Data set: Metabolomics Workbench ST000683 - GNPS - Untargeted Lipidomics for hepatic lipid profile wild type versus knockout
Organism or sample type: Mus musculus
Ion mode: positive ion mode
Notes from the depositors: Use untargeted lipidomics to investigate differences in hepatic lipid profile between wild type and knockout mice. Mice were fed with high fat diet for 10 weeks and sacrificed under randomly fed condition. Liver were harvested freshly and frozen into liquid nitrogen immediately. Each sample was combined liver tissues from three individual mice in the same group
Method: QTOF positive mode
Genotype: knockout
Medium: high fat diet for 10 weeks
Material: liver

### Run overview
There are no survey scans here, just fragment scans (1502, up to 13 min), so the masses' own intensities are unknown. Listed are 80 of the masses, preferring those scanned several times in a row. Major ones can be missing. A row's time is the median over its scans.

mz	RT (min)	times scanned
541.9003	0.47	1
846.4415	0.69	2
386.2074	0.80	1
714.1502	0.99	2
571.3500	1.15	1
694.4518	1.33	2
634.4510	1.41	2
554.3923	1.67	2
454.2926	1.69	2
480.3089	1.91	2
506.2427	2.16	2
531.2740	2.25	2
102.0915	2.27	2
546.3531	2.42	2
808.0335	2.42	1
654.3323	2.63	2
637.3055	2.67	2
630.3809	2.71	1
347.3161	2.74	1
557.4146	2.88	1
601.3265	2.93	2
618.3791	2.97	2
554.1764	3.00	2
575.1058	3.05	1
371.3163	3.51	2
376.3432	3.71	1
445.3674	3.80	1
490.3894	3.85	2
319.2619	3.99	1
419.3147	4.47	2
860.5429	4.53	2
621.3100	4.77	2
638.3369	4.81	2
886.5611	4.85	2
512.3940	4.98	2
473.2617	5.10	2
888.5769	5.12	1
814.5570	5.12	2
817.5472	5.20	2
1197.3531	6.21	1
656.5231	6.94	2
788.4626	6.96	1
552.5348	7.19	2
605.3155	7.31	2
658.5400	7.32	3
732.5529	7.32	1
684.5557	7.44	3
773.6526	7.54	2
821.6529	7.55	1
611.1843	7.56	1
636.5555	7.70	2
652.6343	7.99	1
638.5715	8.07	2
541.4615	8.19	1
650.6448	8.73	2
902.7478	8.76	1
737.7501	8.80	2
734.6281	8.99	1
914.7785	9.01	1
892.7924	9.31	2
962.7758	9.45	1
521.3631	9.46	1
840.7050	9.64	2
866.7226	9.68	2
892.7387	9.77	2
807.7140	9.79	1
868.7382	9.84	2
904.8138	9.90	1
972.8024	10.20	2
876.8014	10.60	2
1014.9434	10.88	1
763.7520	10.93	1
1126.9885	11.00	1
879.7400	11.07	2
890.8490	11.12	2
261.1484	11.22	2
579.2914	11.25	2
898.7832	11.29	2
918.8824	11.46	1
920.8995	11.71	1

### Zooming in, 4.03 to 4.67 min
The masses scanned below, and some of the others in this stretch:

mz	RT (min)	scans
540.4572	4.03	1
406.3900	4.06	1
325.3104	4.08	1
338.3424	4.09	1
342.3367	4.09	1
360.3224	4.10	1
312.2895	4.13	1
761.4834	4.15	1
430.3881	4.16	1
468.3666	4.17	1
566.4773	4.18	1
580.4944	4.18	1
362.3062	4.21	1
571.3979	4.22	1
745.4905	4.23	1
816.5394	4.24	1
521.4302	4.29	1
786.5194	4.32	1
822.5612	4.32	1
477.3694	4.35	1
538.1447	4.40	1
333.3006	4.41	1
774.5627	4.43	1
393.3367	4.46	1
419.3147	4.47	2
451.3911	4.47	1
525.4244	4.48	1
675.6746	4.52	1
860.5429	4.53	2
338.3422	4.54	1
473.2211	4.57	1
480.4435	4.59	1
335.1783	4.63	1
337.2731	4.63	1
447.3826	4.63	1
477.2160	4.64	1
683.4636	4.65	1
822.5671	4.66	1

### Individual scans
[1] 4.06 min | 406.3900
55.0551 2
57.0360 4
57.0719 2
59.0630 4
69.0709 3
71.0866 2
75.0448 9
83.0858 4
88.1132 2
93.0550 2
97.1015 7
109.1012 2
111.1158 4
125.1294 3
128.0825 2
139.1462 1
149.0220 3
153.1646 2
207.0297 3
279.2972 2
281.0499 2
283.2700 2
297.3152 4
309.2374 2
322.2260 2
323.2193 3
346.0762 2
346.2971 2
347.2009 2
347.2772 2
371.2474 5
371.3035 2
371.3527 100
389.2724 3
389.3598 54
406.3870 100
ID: Losses from the precursor: H2O + NH3 to 371.3527. Low-mass fragments fit 97.1015 C7H13+, 75.0448 C3H7O2+.

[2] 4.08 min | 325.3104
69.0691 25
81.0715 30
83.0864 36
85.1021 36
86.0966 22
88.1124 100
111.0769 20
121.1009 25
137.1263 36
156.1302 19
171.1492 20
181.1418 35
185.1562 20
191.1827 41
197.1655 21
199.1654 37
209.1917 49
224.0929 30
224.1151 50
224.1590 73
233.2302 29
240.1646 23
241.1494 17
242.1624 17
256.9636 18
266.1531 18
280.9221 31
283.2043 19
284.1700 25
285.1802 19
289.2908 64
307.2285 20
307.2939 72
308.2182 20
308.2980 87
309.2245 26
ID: Losses from the precursor: 2 H2O to 289.2908. Low-mass fragments fit 121.1009 C9H13+, 88.1124 C5H14N+, 86.0966 C5H12N+, 85.1021 C6H13+, 83.0864 C6H11+, 69.0691 C5H9+. Possible markers: 86.0966 (leucine or isoleucine immonium).

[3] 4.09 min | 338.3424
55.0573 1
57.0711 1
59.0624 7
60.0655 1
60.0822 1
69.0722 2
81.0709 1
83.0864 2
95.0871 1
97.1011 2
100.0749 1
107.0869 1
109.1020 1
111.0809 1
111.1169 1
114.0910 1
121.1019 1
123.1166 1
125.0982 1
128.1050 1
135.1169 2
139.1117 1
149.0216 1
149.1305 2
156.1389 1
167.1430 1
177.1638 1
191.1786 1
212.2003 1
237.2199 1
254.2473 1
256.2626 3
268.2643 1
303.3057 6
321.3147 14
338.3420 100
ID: Probably FA 22:1 amide, C22H43NO, as [M+H]+. Confidence 0.84.
Peak formulas, by exact mass:
m/z 81.0709 C6H9+
m/z 83.0864 C6H11+
m/z 97.1011 C7H13+
m/z 100.0749 C5H10NO+
m/z 109.1020 C8H13+
m/z 111.0809 C7H11O+
m/z 111.1169 C8H15+
m/z 114.0910 C6H12NO+
m/z 121.1019 C9H13+
m/z 123.1166 C9H15+
m/z 135.1169 C10H15+
m/z 139.1117 C9H15O+
m/z 156.1389 C9H18NO+
m/z 167.1430 C11H19O+
m/z 177.1638 C13H21+
m/z 212.2003 C13H26NO+
m/z 237.2199 C16H29O+
m/z 254.2473 C16H32NO+
m/z 256.2626 C16H34NO+
m/z 268.2643 C17H34NO+
m/z 303.3057 C22H39+
m/z 321.3147 C22H41O+
m/z 338.3420 C22H44NO+ (precursor)

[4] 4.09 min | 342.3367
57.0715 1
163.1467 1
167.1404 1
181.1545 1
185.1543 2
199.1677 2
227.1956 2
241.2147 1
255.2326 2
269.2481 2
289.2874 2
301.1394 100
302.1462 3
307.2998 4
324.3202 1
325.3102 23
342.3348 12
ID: Best ion formula, uncertain: C21H44NO2+. The call may need more than this one scan. Some main peaks are unassigned, so the spectrum may be mixed.

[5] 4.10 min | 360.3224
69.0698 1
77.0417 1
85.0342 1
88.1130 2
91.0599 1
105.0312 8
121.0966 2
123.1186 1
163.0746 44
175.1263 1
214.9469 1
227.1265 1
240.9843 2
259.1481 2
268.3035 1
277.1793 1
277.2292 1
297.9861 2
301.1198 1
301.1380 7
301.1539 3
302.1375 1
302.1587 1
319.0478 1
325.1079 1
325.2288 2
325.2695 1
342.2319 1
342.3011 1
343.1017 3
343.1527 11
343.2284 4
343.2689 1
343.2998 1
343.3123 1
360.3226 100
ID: Elutes with scan 3, and the two masses fit one molecule, C22H43NO, as [M+H]+ there and [M+Na]+ here. So this ion is probably C22H43NNaO+.

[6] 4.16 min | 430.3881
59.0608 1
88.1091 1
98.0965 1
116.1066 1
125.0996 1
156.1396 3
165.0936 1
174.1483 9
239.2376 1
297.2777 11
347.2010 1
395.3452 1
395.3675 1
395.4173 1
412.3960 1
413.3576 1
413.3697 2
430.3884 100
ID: Candidate ion formulas, none certain: C25H52NO4+ 0.66. If C25H52NO4+: fragments: 297.2777 C19H37O2+, 239.2376 C16H31O+, 174.1483 C9H20NO2+.

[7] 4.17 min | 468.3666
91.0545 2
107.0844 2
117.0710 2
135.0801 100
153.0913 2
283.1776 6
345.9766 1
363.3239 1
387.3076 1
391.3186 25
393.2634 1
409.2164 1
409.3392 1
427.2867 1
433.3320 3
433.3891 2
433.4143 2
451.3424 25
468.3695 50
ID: Likely formula C27H46O5 ([M+NH4]+, ion C27H50NO5+). Confidence 0.84.
Peak formulas, by exact mass:
m/z 135.0801 C9H11O+
m/z 391.3186 C25H43O3+
m/z 451.3424 C27H47O5+
m/z 468.3695 C27H50NO5+ (precursor)

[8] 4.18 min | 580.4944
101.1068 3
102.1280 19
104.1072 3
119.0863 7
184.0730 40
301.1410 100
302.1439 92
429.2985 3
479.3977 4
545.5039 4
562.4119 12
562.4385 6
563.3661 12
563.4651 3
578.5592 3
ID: Low-mass fragments fit 119.0863 C9H11+, 102.1280 C6H16N+.

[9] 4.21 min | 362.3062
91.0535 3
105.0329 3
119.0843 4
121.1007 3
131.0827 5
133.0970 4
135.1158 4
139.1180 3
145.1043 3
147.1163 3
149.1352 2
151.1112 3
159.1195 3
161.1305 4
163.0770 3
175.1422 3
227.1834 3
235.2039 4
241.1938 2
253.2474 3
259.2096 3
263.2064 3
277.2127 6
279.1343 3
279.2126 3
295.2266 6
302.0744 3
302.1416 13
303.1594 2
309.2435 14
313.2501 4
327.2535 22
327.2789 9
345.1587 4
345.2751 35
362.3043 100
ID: Best ion formula, uncertain: C23H40NO2+. A better scan would help confirm this.

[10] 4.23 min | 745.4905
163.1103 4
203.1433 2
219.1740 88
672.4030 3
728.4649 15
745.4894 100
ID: Tentatively CC(C)(C)c1cc(Cn2c(=O)n(Cc3cc(C(C)(C)C)c(O)c(C(C)(C)C)c3)c(=O)n(Cc3cc(C(C)(C)C)c(O)c(C(C)(C)C)c3)c2=O)ccc1O (C44H61N3O6, [M+NH4]+). Confidence 0.67. Class: Benzene and substituted derivatives.
Peak formulas, by exact mass:
m/z 219.1740 C15H23O+
m/z 728.4649 C44H62N3O6+
m/z 745.4894 C44H65N4O6+ (precursor)
Candidates for C44H61N3O6 [M+NH4]+, with the chance of each:
CC(C)(C)c1cc(Cn2c(=O)n(Cc3cc(C(C)(C)C)c(O)c(C(C)(C)C)c3)c(=O)n(Cc3cc(C(C)(C)C)c(O)c(C(C)(C)C)c3)c2=O)ccc1O 67%
none of these 33%

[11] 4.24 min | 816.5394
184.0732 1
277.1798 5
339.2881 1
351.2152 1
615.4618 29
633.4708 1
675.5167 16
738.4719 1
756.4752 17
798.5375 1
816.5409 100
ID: Best ion formula, uncertain: C43H79NO11P+. Confidence 0.64.
Peak formulas, by exact mass:
m/z 277.1798 C17H25O3+
m/z 633.4708 C38H65O7+
m/z 675.5167 C41H71O7+
m/z 816.5409 C43H79NO11P+ (precursor)

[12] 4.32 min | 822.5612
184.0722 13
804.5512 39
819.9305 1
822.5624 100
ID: Likely formula C46H80NO9P ([M+H]+, ion C46H81NO9P+). Confidence 0.80. Class: Glycerophospholipids. A better scan would help confirm this.
Peak formulas, by exact mass:
m/z 184.0722 C5H15NO4P+
m/z 804.5512 C46H79NO8P+
m/z 822.5624 C46H81NO9P+ (precursor)

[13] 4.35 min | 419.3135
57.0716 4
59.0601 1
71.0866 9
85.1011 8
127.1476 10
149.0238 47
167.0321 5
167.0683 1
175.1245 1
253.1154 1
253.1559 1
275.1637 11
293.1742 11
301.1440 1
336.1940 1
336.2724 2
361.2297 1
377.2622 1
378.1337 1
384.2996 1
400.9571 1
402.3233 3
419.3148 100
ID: [M+H]+ of C26H42O4; probably Diisononyl phthalate, CC(C)CCCCCCOC(=O)c1ccccc1C(=O)OCCCCCCC(C)C or a near isomer. Confidence 0.76. Class: Benzene and substituted derivatives.
Peak formulas, by exact mass:
m/z 71.0866 C5H11+
m/z 85.1011 C6H13+
m/z 127.1476 C9H19+
m/z 149.0238 C8H5O3+
m/z 275.1637 C17H23O3+
m/z 293.1742 C17H25O4+
m/z 419.3148 C26H43O4+ (precursor)

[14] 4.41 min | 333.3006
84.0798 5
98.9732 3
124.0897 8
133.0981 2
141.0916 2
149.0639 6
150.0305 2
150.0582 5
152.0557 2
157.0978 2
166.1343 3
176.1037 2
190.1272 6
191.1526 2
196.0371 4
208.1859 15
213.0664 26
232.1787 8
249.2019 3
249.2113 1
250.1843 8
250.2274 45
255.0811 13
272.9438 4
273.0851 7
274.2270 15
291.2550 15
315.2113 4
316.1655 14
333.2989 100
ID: Losses from the precursor: C3H6 to 291.2550, C3H9N to 274.2270. Low-mass fragments fit 84.0798 C5H10N+.

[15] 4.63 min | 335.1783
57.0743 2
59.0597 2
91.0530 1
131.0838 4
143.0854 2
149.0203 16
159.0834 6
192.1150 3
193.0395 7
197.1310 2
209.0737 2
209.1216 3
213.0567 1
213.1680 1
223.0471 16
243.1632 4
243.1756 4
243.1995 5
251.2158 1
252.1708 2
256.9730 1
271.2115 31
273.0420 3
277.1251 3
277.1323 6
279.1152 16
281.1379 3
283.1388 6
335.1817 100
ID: Losses from the precursor: C4H8 to 279.1152. Low-mass fragments fit 143.0854 C11H11+, 59.0597 C2H7N2+.

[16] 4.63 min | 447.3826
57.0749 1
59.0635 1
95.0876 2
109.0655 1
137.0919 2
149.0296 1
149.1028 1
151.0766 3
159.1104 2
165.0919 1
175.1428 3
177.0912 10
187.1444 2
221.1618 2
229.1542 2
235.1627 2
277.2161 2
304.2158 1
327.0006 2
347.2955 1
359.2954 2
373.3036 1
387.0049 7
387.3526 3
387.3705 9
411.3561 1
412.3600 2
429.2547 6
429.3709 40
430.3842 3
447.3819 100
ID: Likely formula C29H50O3 ([M+H]+, ion C29H51O3+). Confidence 0.86.
Peak formulas, by exact mass:
m/z 177.0912 C11H13O2+
m/z 277.2161 C18H29O2+
m/z 359.2954 C24H39O2+
m/z 429.3709 C29H49O2+
m/z 447.3819 C29H51O3+ (precursor)
Candidates for C29H50O3 [M+H]+, with the chance of each:
Tocopherylquinone, CC1=C(C)C(=O)C(CCC(C)(O)CCCC(C)CCCC(C)CCCC(C)C)=C(C)C1=O 47%
CCC(CCC(C)C1CCC2C3=C(CCC21C)C1(C)CCCCC1(O)C(O)C3O)C(C)C 4%
CCC(CCC(C)C1CCC2C3CC(=O)C4(O)CC(O)CCC4(C)C3CCC12C)C(C)C 3%
none of these 46%

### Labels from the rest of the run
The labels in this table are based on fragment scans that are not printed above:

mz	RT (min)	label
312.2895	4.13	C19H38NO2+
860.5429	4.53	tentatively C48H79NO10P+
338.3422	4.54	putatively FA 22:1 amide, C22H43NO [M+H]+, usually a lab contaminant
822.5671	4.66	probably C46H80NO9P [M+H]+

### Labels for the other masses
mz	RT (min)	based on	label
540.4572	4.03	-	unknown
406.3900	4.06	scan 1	unknown
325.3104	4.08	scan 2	unknown
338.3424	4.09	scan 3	likely FA 22:1 amide, C22H43NO [M+H]+, usually a lab contaminant
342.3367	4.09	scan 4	tentatively C21H44NO2+ (the spectrum may be mixed)
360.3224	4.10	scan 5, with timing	probably [M+Na]+ of the molecule that gives 338.3424 (likely FA 22:1 amide), usually a lab contaminant
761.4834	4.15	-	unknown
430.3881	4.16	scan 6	unknown
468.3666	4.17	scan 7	probably C27H46O5 [M+NH4]+
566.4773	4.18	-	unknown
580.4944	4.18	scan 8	unknown
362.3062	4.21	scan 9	tentatively C23H40NO2+
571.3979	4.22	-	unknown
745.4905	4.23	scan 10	tentatively CC(C)(C)c1cc(Cn2c(=O)n(Cc3cc(C(C)(C)C)c(O)c(C(C)(C)C)c3)c(=O)n(Cc3cc(C(C)(C)C)c(O)c(C(C)(C)C)c3)c2=O)ccc1O, C44H61N3O6 [M+NH4]+, usually a lab contaminant
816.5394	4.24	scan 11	tentatively C43H79NO11P+
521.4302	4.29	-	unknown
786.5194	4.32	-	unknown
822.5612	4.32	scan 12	probably C46H80NO9P [M+H]+
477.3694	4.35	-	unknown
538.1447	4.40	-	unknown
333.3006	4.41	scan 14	unknown
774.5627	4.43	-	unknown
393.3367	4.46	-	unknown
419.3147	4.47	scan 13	likely Diisononyl phthalate or an isomer, C26H42O4 [M+H]+, usually a lab contaminant
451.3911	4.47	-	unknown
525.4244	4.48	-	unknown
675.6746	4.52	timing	probably [2M+H]+ of the molecule that gives 338.3422 (putatively FA 22:1 amide), usually a lab contaminant
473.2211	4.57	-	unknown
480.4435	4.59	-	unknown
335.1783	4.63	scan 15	unknown
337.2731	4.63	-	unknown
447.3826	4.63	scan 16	probably C29H50O3 [M+H]+
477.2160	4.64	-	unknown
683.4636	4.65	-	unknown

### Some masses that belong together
- At 4.09 min, 2 masses probably come from one molecule, likely FA 22:1 amide (C22H43NO), usually a lab contaminant: 338.3424 [M+H]+ and 360.3224 [M+Na]+.
- At 4.54 min, 2 masses probably come from one molecule, putatively FA 22:1 amide (C22H43NO), usually a lab contaminant: 338.3422 [M+H]+ and 675.6746 [2M+H]+.